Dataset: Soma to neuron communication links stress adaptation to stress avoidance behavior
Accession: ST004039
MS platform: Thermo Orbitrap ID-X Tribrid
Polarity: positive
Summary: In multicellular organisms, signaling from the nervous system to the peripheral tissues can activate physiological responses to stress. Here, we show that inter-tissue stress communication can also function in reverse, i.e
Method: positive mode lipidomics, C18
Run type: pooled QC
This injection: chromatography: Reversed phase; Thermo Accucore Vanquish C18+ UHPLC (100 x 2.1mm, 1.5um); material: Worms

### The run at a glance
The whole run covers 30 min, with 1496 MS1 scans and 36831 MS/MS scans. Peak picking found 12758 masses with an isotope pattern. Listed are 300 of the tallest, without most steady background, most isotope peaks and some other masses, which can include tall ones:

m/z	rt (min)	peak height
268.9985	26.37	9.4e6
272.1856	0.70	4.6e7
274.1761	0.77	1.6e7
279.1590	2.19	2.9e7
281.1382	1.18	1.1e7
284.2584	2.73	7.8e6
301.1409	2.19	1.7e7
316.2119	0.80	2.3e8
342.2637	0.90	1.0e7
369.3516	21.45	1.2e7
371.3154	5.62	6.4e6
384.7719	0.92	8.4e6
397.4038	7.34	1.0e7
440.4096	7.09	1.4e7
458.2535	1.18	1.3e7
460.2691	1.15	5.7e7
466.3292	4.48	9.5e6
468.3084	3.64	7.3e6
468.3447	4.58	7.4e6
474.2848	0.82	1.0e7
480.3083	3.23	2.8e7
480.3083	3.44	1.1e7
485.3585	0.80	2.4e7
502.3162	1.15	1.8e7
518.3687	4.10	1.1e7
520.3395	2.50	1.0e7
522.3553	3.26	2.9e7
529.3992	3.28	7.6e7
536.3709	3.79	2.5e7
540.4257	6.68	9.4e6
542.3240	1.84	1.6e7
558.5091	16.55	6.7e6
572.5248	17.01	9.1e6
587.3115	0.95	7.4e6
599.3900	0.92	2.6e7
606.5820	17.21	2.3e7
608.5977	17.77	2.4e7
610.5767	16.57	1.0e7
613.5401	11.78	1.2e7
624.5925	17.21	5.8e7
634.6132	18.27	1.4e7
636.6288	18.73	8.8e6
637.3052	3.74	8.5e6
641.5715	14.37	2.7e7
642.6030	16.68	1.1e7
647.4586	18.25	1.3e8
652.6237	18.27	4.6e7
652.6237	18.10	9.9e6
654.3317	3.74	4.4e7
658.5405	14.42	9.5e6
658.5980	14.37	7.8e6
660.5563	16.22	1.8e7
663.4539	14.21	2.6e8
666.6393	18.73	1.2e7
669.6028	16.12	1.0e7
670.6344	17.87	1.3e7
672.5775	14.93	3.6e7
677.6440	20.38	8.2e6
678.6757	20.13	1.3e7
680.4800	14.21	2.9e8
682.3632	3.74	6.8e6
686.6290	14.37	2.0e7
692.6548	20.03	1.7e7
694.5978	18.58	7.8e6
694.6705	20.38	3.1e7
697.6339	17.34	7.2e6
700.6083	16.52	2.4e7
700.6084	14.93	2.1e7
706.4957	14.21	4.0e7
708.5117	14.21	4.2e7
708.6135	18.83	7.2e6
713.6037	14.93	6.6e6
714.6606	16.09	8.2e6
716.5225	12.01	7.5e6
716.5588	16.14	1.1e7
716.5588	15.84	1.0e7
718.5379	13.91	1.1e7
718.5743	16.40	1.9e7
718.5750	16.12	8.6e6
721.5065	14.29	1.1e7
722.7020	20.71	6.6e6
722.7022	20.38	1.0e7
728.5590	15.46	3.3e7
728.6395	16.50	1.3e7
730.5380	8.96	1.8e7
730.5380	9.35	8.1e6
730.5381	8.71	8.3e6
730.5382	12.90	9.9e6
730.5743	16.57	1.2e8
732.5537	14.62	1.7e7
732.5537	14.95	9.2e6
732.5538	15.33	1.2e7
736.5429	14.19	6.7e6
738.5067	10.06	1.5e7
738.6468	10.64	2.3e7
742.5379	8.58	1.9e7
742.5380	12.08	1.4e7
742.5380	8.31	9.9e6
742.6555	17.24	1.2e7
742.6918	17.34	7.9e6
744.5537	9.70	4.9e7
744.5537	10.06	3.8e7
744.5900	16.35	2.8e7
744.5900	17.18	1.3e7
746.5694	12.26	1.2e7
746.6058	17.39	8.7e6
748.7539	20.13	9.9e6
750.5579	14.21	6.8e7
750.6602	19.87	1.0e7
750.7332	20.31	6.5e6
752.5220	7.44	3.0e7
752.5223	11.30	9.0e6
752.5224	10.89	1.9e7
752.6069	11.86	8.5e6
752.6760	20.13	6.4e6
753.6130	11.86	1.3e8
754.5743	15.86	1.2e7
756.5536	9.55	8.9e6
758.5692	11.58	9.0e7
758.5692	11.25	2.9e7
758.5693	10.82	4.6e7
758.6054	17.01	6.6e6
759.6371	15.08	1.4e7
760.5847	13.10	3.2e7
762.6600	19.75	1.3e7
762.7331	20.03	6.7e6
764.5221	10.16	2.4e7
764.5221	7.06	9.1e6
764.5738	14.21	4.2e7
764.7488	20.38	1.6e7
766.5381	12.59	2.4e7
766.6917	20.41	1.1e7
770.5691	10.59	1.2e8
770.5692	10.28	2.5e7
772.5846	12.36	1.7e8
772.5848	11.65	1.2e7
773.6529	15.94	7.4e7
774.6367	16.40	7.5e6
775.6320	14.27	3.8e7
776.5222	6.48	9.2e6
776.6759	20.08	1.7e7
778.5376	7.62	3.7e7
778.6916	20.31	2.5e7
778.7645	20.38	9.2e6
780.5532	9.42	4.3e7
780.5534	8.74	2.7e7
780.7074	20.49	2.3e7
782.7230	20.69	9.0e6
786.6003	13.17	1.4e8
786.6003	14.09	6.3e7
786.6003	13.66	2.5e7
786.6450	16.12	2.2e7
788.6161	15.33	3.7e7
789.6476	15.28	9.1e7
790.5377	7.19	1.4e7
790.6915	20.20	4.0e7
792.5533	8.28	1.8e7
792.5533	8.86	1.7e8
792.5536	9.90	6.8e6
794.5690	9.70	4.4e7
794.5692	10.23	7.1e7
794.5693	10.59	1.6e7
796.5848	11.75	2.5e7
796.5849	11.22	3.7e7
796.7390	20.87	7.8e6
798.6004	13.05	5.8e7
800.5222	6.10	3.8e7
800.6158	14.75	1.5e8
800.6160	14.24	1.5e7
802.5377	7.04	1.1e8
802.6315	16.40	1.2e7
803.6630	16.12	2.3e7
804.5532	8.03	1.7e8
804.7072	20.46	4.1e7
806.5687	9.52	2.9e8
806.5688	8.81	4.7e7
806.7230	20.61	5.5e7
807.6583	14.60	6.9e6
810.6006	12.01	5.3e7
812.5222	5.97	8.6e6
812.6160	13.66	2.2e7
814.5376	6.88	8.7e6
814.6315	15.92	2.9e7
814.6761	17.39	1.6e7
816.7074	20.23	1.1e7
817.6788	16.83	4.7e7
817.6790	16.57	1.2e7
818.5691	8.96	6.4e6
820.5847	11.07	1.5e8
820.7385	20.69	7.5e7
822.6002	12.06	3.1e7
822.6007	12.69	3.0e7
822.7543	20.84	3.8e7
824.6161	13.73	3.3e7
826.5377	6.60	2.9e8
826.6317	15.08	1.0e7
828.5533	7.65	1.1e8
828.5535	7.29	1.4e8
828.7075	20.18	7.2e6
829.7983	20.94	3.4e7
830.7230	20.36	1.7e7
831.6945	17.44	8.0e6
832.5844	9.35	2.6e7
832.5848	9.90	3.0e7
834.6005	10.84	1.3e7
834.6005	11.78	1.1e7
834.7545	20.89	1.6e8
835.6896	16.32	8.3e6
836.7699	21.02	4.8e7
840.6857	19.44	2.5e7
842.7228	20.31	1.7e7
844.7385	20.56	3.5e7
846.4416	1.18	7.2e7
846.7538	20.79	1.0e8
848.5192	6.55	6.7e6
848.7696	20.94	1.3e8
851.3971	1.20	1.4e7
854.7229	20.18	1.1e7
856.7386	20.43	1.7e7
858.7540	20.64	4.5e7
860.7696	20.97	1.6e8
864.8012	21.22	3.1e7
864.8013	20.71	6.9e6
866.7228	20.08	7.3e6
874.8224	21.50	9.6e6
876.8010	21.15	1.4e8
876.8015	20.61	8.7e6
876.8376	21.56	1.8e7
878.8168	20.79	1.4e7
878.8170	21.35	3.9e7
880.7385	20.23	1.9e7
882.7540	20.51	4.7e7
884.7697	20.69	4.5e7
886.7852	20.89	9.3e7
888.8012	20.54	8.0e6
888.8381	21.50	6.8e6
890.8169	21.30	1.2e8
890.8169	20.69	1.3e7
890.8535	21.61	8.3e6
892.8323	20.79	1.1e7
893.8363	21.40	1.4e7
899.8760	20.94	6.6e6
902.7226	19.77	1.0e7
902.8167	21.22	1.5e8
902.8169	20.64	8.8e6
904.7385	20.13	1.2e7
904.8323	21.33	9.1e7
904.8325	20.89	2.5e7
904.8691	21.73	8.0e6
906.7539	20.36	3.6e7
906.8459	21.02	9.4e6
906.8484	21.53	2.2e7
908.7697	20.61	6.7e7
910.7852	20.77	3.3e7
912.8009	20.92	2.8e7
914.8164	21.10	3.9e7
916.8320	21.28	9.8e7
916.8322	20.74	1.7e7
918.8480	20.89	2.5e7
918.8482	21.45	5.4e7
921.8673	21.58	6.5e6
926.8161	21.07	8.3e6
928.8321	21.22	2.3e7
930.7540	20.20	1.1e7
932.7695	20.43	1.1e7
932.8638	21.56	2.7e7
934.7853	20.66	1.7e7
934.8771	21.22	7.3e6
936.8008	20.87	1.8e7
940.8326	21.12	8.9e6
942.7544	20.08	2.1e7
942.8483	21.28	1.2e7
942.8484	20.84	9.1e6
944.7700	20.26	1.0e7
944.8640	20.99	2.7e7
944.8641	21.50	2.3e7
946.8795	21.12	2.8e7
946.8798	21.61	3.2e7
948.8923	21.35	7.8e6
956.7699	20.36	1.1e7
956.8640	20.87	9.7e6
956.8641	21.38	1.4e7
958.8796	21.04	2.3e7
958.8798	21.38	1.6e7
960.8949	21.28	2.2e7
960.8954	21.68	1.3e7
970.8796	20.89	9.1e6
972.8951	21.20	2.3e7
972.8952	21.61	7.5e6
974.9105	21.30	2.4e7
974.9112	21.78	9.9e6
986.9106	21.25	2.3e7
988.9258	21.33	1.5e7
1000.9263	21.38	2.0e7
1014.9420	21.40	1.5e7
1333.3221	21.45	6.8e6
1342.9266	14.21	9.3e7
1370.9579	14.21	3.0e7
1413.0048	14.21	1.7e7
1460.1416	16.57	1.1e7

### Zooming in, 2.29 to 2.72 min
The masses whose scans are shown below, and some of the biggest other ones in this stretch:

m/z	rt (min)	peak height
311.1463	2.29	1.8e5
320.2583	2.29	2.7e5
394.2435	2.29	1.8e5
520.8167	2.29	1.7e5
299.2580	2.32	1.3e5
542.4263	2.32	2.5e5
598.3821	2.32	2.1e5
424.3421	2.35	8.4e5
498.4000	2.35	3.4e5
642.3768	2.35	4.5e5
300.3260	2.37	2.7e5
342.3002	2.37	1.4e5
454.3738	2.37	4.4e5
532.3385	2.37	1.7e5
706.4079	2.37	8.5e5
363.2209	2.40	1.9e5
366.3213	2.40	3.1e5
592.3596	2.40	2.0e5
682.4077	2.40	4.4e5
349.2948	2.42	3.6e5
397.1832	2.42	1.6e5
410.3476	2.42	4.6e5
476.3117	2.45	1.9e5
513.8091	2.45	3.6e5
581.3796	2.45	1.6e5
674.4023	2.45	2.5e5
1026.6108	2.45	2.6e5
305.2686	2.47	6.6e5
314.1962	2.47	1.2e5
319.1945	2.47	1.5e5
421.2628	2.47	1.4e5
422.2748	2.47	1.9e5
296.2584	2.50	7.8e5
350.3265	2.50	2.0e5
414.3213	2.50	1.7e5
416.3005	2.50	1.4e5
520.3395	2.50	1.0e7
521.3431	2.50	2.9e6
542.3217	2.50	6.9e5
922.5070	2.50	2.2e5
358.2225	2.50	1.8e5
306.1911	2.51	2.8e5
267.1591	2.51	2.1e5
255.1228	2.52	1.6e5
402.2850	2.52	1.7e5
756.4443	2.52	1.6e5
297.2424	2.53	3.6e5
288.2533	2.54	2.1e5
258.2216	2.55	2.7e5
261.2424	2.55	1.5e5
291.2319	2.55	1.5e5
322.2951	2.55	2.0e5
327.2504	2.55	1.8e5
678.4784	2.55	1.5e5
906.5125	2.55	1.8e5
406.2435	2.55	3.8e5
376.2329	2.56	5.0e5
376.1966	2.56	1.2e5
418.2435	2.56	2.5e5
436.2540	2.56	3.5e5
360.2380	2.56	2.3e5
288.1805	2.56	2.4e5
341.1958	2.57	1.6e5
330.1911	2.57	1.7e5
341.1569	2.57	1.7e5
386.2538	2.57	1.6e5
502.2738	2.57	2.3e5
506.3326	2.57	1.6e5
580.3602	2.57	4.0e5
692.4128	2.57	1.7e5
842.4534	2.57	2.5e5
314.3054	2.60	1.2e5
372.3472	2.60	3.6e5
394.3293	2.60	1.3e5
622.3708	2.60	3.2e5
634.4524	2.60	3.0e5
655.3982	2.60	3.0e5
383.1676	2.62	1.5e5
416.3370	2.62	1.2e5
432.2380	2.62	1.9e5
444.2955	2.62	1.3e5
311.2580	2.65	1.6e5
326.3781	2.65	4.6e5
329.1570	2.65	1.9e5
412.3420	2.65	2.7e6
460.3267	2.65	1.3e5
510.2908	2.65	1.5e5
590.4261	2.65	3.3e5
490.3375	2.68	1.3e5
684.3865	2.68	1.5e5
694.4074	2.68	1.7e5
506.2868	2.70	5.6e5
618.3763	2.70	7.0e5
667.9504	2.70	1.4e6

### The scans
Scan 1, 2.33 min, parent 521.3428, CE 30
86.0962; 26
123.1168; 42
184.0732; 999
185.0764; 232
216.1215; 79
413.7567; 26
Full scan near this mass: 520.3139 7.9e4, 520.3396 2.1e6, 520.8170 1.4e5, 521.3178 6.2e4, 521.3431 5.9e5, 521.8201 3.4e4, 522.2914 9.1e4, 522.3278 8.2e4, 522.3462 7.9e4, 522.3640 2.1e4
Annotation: A weak lead: LPC 18:2, C26H50NO7P, [M+H]+. The selected precursor is its M+1 isotope peak.

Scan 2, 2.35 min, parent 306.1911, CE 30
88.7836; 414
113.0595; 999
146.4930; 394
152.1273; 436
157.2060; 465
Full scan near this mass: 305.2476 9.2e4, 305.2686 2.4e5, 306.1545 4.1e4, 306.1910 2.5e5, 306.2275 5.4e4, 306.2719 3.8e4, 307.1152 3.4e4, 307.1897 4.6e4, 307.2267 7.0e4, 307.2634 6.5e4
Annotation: Ion formula probably C14H28NO6+. Much of the strong signal is not assigned to this ion.

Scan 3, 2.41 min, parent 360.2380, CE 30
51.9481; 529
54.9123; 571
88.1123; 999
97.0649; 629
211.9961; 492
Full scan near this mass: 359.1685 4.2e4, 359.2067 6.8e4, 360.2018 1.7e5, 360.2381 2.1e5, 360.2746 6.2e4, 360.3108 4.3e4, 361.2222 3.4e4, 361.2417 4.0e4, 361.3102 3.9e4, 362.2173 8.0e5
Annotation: Composition C18H34NO6+; not identified further.
Annotated peaks:
  97.0649 C6H9O+
  88.1123 C5H14N+

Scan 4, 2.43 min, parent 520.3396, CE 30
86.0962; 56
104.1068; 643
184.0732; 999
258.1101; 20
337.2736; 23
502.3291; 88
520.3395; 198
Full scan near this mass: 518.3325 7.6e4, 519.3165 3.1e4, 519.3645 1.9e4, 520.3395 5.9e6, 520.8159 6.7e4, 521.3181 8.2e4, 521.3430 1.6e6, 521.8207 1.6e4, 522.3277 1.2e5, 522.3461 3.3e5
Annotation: Fragments are those of a lysophosphatidylcholine. Mass fits LPC 18:2, C26H50NO7P, as [M+H]+.
Annotated peaks:
  520.3395 C26H51NO7P+ precursor
  502.3291 C26H49NO6P+ loss of H2O
  184.0732 C5H15NO4P+
  104.1068 C5H14NO+
  86.0962 C5H12N+

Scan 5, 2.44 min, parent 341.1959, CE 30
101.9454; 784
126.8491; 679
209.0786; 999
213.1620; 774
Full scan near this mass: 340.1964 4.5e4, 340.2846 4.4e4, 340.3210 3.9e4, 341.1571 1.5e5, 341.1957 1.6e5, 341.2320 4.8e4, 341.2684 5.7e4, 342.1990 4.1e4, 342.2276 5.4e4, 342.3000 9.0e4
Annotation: Ion formula probably C18H29O6+. This scan alone may not settle the call. Much of the strong signal is not assigned to this ion. The spectrum may be mixed.

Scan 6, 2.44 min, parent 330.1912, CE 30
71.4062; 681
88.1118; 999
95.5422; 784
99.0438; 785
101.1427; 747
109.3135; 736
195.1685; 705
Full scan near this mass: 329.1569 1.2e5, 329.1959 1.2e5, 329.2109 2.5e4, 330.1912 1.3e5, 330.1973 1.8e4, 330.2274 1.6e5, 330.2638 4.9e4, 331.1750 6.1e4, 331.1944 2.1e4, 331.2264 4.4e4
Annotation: Ion formula probably C16H28NO6+. Much of the strong signal is not assigned to this ion. The spectrum may be mixed.

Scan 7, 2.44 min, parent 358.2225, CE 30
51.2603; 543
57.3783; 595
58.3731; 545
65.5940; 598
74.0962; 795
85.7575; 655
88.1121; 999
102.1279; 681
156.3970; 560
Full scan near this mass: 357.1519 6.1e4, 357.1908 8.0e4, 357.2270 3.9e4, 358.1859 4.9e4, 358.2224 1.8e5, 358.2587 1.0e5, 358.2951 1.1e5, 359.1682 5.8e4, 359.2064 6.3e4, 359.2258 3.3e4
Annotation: Ion formula probably C18H32NO6+. This ion alone may not settle the call. Much of the strong signal is not assigned to this ion. The spectrum may be mixed.

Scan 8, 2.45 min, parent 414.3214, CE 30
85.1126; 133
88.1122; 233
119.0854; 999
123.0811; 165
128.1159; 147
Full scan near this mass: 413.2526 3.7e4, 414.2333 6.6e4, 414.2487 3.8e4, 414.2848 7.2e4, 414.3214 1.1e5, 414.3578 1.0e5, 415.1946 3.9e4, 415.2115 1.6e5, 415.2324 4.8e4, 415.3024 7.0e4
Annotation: Ion formula probably C23H44NO5+. The spectrum may be mixed.
Annotated peaks:
  123.0811 C8H11O+
  119.0854 C9H11+
  88.1122 C5H14N+

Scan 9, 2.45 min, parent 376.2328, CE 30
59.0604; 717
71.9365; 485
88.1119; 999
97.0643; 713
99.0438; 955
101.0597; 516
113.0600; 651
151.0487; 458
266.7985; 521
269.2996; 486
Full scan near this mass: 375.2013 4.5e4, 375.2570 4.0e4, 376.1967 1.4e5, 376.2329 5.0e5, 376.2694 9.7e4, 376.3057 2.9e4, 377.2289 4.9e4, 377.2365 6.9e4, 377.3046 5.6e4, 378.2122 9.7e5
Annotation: Ion formula probably C18H34NO7+. This scan alone may not settle the call.
Annotated peaks:
  113.0600 C6H9O2+
  101.0597 C5H9O2+
  99.0438 C5H7O2+
  97.0643 C6H9O+
  88.1119 C5H14N+

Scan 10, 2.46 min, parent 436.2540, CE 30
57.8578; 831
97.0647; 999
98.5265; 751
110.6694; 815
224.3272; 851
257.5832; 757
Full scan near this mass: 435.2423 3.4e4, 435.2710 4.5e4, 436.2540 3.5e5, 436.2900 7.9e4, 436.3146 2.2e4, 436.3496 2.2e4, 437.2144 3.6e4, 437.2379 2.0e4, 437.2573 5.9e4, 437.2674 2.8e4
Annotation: Ion formula probably C20H38NO9+. This ion alone may not settle the call. Much of the strong signal is not assigned to this ion.

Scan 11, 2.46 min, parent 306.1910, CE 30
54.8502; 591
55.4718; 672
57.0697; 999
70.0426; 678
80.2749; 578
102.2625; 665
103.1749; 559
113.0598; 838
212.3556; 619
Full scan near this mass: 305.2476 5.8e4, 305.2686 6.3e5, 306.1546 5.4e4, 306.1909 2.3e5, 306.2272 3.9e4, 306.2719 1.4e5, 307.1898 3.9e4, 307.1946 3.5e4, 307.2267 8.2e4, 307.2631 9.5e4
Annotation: Composition C14H28NO6+; not identified further. This scan alone may not settle the call. Much of the strong signal is not assigned to this ion. The spectrum may be mixed.

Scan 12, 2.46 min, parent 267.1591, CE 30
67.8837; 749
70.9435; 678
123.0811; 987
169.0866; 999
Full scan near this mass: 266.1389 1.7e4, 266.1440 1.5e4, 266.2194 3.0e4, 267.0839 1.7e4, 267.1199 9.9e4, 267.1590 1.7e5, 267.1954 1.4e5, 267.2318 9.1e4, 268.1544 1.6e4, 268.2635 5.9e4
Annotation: Composition C15H23O4+; not identified further. This scan alone may not settle the call. The spectrum may be mixed.
Annotated peaks:
  169.0866 C9H13O3+ loss of C6H10O
  123.0811 C8H11O+

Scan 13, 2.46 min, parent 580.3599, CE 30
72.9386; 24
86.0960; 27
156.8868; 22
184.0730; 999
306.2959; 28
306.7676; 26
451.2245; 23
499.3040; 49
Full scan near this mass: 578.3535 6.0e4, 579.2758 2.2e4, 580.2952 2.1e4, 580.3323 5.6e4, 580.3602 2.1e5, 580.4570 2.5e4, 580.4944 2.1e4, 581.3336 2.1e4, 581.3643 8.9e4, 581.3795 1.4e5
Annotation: A weak lead: PC 20:1;O, C28H54NO9P, [M+H]+. This scan alone may not settle the call.
Annotated peaks:
  184.0730 C5H15NO4P+

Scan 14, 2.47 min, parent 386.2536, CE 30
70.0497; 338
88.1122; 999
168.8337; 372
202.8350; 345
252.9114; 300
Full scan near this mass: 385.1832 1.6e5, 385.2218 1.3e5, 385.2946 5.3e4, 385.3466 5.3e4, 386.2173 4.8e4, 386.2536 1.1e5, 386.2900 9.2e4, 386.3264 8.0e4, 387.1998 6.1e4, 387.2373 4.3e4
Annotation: Ion formula probably C20H36NO6+. This scan alone may not settle the call. The spectrum may be mixed.

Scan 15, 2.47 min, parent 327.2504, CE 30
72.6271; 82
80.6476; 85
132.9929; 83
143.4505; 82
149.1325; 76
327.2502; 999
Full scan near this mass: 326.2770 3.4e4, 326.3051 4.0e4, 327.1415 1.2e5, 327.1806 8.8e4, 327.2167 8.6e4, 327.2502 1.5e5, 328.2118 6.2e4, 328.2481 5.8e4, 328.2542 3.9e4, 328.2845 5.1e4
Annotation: Composition C17H36NaO4+; not identified further. This ion alone may not settle the call. The spectrum may be mixed.

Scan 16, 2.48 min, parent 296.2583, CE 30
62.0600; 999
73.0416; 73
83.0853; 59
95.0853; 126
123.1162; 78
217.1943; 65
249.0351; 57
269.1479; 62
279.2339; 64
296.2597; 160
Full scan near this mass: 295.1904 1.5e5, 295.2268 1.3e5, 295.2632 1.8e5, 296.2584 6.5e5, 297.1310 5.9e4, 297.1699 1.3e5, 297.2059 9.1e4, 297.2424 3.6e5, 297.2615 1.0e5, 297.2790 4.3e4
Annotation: Lipid: NAE 16:2 (C18H33NO2, [M+H]+).
Annotated peaks:
  296.2597 C18H34NO2+ precursor
  217.1943 C16H25+
  123.1162 C9H15+
  95.0853 C7H11+
  83.0853 C6H11+
  62.0600 C2H8NO+

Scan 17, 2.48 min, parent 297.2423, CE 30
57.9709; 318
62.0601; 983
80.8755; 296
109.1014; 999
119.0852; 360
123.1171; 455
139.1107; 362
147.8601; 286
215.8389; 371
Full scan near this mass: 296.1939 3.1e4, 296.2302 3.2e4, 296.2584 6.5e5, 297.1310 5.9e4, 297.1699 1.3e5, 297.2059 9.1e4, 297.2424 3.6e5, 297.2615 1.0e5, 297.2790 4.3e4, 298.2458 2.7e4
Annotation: Ion formula probably C18H33O3+. Much of the strong signal is not assigned to this ion. The spectrum may be mixed.

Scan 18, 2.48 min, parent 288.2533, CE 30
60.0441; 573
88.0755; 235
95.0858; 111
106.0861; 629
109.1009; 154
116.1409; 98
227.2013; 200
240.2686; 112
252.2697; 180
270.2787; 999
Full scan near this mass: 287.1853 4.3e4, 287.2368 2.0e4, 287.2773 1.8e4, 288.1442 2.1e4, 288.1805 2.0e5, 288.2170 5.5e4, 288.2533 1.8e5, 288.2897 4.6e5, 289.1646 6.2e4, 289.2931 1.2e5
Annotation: Composition C16H34NO3+; not identified further. Class: Fatty Acyls. The spectrum may be mixed.
Annotated peaks:
  109.1009 C8H13+
  106.0861 C4H12NO2+
  95.0858 C7H11+
  88.0755 C4H10NO+
  60.0441 C2H6NO+

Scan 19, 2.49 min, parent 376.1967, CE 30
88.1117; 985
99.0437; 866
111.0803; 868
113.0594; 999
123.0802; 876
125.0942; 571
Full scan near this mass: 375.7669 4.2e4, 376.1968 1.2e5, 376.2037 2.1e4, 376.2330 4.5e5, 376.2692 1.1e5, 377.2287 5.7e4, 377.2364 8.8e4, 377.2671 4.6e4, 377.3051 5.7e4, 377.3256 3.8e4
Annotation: Ion formula probably C17H30NO8+. This scan alone may not settle the call. The spectrum may be mixed.
Annotated peaks:
  123.0802 C8H11O+
  113.0594 C6H9O2+
  111.0803 C7H11O+
  99.0437 C5H7O2+

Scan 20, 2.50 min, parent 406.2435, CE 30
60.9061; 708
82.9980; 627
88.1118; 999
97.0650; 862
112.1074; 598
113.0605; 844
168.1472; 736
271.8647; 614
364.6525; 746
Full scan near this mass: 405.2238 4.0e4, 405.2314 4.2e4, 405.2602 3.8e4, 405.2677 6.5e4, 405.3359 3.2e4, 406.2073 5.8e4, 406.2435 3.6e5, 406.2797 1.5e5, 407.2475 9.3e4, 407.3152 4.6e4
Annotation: Ion formula probably C19H36NO8+. This scan alone may not settle the call. Much of the strong signal is not assigned to this ion.

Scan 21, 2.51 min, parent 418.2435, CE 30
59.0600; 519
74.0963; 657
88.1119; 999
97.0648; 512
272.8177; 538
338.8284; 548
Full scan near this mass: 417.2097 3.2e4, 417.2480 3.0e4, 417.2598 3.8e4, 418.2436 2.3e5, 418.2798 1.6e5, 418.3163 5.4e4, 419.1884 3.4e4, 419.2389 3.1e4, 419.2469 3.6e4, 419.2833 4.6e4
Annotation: Ion formula probably C20H36NO8+. This scan alone may not settle the call. The spectrum may be mixed.
Annotated peaks:
  97.0648 C6H9O+
  88.1119 C5H14N+
  74.0963 C4H12N+

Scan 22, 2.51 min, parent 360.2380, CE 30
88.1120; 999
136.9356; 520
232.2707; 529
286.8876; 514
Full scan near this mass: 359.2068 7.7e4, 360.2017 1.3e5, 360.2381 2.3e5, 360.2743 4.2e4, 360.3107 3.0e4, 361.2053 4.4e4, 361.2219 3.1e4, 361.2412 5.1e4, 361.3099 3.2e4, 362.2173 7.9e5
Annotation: Ion formula probably C18H34NO6+. This scan alone may not settle the call. Much of the strong signal is not assigned to this ion.

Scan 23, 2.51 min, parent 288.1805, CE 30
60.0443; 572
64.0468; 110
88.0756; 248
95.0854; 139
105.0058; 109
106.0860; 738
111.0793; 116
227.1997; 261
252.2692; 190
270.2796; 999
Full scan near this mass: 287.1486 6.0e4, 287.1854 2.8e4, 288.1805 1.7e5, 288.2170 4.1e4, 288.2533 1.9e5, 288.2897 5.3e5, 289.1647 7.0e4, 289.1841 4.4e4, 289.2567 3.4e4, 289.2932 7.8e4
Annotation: Ion formula probably C14H26NO5+. This scan alone may not settle the call. The spectrum may be mixed.
Annotated peaks:
  111.0793 C7H11O+
  106.0860 C4H12NO2+
  95.0854 C7H11+
  88.0756 C4H10NO+
  60.0443 C2H6NO+

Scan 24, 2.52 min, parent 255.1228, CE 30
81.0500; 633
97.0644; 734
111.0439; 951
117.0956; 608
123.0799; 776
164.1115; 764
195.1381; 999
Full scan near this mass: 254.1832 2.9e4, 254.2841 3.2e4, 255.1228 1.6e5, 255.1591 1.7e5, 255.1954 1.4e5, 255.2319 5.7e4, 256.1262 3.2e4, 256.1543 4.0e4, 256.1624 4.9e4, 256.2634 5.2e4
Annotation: Ion formula probably C13H19O5+. This scan alone may not settle the call. The spectrum may be mixed.
Annotated peaks:
  123.0799 C8H11O+
  111.0439 C6H7O2+
  97.0644 C6H9O+

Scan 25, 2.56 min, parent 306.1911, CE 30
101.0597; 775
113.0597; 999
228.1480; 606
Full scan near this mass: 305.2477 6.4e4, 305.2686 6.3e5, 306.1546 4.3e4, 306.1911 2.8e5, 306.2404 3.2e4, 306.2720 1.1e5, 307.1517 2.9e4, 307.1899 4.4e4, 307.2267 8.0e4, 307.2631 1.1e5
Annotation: Ion formula probably C14H28NO6+.
Annotated peaks:
  113.0597 C6H9O2+
  101.0597 C5H9O2+

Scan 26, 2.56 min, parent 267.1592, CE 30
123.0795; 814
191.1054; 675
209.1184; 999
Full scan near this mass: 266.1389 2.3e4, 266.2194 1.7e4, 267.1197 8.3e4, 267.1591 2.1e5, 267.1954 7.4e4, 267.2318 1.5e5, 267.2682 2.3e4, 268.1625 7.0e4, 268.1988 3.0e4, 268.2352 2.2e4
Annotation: Ion formula probably C15H23O4+. The spectrum may be mixed.
Annotated peaks:
  191.1054 C12H15O2+ loss of C3H8O2
  123.0795 C8H11O+

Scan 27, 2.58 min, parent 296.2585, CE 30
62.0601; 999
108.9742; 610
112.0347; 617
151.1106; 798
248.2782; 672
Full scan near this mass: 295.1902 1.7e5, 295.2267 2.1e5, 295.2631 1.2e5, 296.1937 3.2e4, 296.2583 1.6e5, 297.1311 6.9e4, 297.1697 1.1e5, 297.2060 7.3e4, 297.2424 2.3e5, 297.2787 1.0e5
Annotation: Lipid: NAE 16:2 (C18H33NO2, [M+H]+).
Annotated peaks:
  151.1106 C10H15O+
  62.0601 C2H8NO+

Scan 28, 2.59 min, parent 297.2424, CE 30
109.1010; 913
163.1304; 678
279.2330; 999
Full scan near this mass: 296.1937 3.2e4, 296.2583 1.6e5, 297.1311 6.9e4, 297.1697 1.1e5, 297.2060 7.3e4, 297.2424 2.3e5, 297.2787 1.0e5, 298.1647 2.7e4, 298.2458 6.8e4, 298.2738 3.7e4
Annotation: Likely formula C18H32O3 ([M+H]+, ion C18H33O3+). The spectrum may be mixed.

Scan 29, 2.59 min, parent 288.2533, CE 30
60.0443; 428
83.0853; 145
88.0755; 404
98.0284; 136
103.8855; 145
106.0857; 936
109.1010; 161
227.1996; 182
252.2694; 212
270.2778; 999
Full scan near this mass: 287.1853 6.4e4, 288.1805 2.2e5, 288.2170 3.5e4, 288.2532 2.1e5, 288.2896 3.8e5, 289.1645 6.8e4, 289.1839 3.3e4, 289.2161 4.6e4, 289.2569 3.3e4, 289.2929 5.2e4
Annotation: Composition C16H34NO3+; not identified further. The spectrum may be mixed.
Annotated peaks:
  227.1996 C14H27O2+ loss of C2H7NO
  109.1010 C8H13+
  106.0857 C4H12NO2+
  88.0755 C4H10NO+
  83.0853 C6H11+
  60.0443 C2H6NO+

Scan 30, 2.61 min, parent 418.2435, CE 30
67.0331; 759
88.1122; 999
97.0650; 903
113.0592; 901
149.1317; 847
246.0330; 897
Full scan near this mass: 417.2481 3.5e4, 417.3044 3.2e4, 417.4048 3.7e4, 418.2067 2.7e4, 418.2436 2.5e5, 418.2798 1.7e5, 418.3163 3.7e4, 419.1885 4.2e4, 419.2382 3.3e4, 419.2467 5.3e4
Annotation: Ion formula probably C20H36NO8+. This scan alone may not settle the call.
Annotated peaks:
  149.1317 C11H17+
  113.0592 C6H9O2+
  97.0650 C6H9O+
  88.1122 C5H14N+

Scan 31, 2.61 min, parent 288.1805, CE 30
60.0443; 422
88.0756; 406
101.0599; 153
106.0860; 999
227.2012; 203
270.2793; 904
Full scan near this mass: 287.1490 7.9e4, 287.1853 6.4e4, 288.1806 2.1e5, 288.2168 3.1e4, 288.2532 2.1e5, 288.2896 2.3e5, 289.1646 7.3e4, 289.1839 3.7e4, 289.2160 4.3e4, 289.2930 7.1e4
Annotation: Ion formula probably C14H26NO5+. The spectrum may be mixed.
Annotated peaks:
  106.0860 C4H12NO2+
  101.0599 C5H9O2+
  88.0756 C4H10NO+
  60.0443 C2H6NO+

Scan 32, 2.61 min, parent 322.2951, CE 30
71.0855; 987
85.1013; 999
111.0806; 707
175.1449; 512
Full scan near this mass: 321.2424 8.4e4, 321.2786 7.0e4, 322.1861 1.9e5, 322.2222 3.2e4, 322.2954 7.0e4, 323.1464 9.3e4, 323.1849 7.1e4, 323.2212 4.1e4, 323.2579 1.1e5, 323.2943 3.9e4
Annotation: Appears at about the same time as scan 15, and together they fit one molecule, C17H36O4, as [M+Na]+ there and [M+NH4]+ here. That would make the ion C17H40NO4+.
Annotated peaks:
  111.0806 C7H11O+
  85.1013 C6H13+
  71.0855 C5H11+

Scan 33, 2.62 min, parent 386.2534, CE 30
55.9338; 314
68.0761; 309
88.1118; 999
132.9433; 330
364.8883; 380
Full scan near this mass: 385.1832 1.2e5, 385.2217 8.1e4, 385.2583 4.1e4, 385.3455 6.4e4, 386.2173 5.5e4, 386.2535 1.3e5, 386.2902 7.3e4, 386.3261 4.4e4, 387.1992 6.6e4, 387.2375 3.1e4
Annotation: Ion formula probably C20H36NO6+. This scan alone may not settle the call. Much of the strong signal is not assigned to this ion. The spectrum may be mixed.

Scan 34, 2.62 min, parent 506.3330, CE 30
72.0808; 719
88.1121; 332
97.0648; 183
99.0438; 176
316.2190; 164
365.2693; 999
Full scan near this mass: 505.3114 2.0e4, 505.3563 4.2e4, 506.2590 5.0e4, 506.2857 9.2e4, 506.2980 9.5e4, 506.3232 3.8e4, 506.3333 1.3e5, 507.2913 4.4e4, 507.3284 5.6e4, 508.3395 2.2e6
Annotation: Low-mass fragments fit 99.0438 C5H7O2+, 97.0648 C6H9O+, 88.1121 C5H14N+, 72.0808 C4H10N+. Formula: undetermined. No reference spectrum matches. The spectrum may be mixed.

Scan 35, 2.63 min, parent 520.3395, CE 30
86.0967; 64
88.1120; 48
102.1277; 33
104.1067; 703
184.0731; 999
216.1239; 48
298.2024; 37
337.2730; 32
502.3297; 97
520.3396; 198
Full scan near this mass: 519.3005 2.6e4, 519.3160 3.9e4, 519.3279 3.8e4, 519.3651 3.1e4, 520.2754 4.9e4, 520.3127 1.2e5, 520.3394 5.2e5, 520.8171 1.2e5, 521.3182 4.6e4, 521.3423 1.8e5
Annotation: lysophosphatidylcholine; LPC 18:2; C26H50NO7P; [M+H]+.
Annotated peaks:
  520.3396 C26H51NO7P+ precursor
  502.3297 C26H49NO6P+ loss of H2O
  184.0731 C5H15NO4P+
  104.1067 C5H14NO+
  88.1120 C5H14N+
  86.0967 C5H12N+

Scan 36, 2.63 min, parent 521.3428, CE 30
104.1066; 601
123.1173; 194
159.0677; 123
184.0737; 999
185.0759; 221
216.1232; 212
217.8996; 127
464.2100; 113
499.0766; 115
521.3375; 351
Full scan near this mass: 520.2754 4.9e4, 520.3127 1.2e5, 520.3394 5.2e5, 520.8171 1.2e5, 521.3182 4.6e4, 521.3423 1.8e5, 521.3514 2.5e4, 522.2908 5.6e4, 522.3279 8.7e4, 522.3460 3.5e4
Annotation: A weak lead: LPC 18:2, C26H50NO7P, [M+H]+. The selected precursor is its M+1 isotope peak. The spectrum may be mixed.

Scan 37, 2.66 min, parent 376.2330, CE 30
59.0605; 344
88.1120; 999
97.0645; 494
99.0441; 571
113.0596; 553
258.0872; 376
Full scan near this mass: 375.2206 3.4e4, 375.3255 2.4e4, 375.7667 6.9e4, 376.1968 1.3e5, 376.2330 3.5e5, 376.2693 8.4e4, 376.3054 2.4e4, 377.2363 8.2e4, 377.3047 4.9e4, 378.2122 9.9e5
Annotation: Composition C18H34NO7+; not identified further. This scan alone may not settle the call.
Annotated peaks:
  113.0596 C6H9O2+
  99.0441 C5H7O2+
  97.0645 C6H9O+
  88.1120 C5H14N+

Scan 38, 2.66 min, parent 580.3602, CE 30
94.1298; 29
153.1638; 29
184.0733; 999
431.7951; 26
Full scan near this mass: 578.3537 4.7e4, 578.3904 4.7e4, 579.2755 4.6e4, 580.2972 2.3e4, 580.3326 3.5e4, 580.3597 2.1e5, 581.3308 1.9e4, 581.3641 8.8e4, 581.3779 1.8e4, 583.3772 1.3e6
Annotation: Likely formula C28H54NO9P ([M+H]+, ion C28H55NO9P+). This scan alone may not settle the call.
Annotated peaks:
  184.0733 C5H15NO4P+

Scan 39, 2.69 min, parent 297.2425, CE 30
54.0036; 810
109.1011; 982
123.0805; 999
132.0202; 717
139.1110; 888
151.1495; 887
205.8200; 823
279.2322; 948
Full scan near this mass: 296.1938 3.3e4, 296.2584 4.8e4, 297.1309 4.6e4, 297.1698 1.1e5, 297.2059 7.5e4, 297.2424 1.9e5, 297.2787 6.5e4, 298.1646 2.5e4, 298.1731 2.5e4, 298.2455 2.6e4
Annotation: Composition C18H33O3+; not identified further.
Annotated peaks:
  279.2322 C18H31O2+ loss of H2O
  139.1110 C9H15O+
  123.0805 C8H11O+
  109.1011 C8H13+

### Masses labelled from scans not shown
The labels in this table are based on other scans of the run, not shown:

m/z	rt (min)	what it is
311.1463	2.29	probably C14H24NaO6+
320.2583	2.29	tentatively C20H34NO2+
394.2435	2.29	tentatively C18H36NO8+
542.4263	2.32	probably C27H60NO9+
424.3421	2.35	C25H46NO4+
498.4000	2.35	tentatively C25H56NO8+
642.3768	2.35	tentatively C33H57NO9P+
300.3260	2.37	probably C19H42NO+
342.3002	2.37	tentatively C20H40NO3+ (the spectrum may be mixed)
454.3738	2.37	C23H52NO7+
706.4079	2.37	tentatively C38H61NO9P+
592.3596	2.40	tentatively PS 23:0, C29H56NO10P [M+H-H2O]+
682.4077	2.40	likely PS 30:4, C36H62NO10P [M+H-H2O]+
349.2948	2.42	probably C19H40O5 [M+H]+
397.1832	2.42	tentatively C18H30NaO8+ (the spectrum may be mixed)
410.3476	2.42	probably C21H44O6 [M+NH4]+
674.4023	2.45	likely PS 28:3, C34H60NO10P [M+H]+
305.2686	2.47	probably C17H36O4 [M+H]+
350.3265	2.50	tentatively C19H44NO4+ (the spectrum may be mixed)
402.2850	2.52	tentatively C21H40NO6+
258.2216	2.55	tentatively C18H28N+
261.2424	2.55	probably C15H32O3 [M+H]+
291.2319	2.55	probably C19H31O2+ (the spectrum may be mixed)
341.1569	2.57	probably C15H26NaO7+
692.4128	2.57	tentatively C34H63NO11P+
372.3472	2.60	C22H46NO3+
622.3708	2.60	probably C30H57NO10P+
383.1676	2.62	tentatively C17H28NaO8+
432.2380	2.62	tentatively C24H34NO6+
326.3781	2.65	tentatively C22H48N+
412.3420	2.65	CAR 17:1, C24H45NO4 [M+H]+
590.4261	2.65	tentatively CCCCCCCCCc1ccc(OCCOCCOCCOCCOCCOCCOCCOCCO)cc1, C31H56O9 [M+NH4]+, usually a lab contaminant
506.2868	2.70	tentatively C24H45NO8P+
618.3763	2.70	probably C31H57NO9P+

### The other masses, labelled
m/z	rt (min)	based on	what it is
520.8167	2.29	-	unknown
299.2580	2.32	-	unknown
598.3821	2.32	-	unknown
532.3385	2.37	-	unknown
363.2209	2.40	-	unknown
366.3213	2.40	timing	probably [M+NH4]+ of the molecule that gives 349.2948 (C19H40O5)
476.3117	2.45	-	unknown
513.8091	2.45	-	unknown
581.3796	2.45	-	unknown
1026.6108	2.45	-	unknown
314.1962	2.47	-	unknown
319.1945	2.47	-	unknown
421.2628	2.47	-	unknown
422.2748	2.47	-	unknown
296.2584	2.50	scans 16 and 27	NAE 16:2, C18H33NO2 [M+H]+
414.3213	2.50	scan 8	tentatively C23H44NO5+ (the spectrum may be mixed)
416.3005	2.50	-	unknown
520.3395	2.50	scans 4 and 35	LPC 18:2, C26H50NO7P [M+H]+
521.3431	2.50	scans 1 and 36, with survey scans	probably an isotope peak of 520.3395
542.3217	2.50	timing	probably [M+Na]+ of the molecule that gives 520.3395 (LPC 18:2)
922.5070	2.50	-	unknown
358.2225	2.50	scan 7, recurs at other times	tentatively C18H32NO6+ (the spectrum may be mixed) (perhaps background, or a peak's tail)
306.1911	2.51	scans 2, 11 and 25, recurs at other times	tentatively C14H28NO6+ (the spectrum may be mixed) (perhaps background, or a peak's tail)
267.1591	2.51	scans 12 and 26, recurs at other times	probably C15H23O4+ (the spectrum may be mixed) (perhaps background, or a peak's tail)
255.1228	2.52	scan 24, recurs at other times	tentatively C13H19O5+ (the spectrum may be mixed) (perhaps background, or a peak's tail)
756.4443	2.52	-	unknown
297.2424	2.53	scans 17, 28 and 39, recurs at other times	probably C18H32O3 [M+H]+ (the spectrum may be mixed) (perhaps background, or a peak's tail)
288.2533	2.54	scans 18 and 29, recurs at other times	C16H34NO3+ (the spectrum may be mixed) (perhaps background, or a peak's tail)
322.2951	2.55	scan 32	probably C17H40NO4+
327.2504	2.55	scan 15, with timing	probably [M+Na]+ of the molecule that gives 305.2686 (C17H36O4)
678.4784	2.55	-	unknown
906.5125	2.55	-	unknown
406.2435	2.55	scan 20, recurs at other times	tentatively C19H36NO8+ (the spectrum may be mixed) (perhaps background, or a peak's tail)
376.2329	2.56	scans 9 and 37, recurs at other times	tentatively C18H34NO7+ (perhaps background, or a peak's tail)
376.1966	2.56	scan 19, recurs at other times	tentatively C17H30NO8+ (the spectrum may be mixed) (perhaps background, or a peak's tail)
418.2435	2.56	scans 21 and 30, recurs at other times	tentatively C20H36NO8+ (the spectrum may be mixed) (perhaps background, or a peak's tail)
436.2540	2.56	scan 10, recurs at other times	tentatively C20H38NO9+ (the spectrum may be mixed) (perhaps background, or a peak's tail)
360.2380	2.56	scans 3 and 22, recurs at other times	C18H34NO6+ (perhaps background, or a peak's tail)
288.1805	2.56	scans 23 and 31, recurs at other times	tentatively C14H26NO5+ (the spectrum may be mixed) (perhaps background, or a peak's tail)
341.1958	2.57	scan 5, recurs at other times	tentatively C18H29O6+ (the spectrum may be mixed) (perhaps background, or a peak's tail)
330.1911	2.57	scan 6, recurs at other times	tentatively C16H28NO6+ (the spectrum may be mixed) (perhaps background, or a peak's tail)
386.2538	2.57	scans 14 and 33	tentatively C20H36NO6+ (the spectrum may be mixed)
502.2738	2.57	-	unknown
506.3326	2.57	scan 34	unknown
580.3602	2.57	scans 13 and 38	tentatively PC 20:1;O, C28H54NO9P [M+H]+
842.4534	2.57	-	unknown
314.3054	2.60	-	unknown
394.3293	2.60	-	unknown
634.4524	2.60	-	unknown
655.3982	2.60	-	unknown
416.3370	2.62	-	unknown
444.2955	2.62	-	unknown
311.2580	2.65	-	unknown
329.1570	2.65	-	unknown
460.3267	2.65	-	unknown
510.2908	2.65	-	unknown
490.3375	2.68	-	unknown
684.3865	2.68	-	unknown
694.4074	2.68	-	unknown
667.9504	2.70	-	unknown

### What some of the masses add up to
- At 2.42 min, 2 masses probably come from one molecule, C19H40O5: 349.2948 [M+H]+ and 366.3213 [M+NH4]+.
- At 2.47 min, 2 masses probably come from one molecule, C17H36O4: 305.2686 [M+H]+ and 327.2504 [M+Na]+.
- At 2.50 min, 2 masses probably come from one molecule, LPC 18:2 (C26H50NO7P): 520.3395 [M+H]+ and 542.3217 [M+Na]+.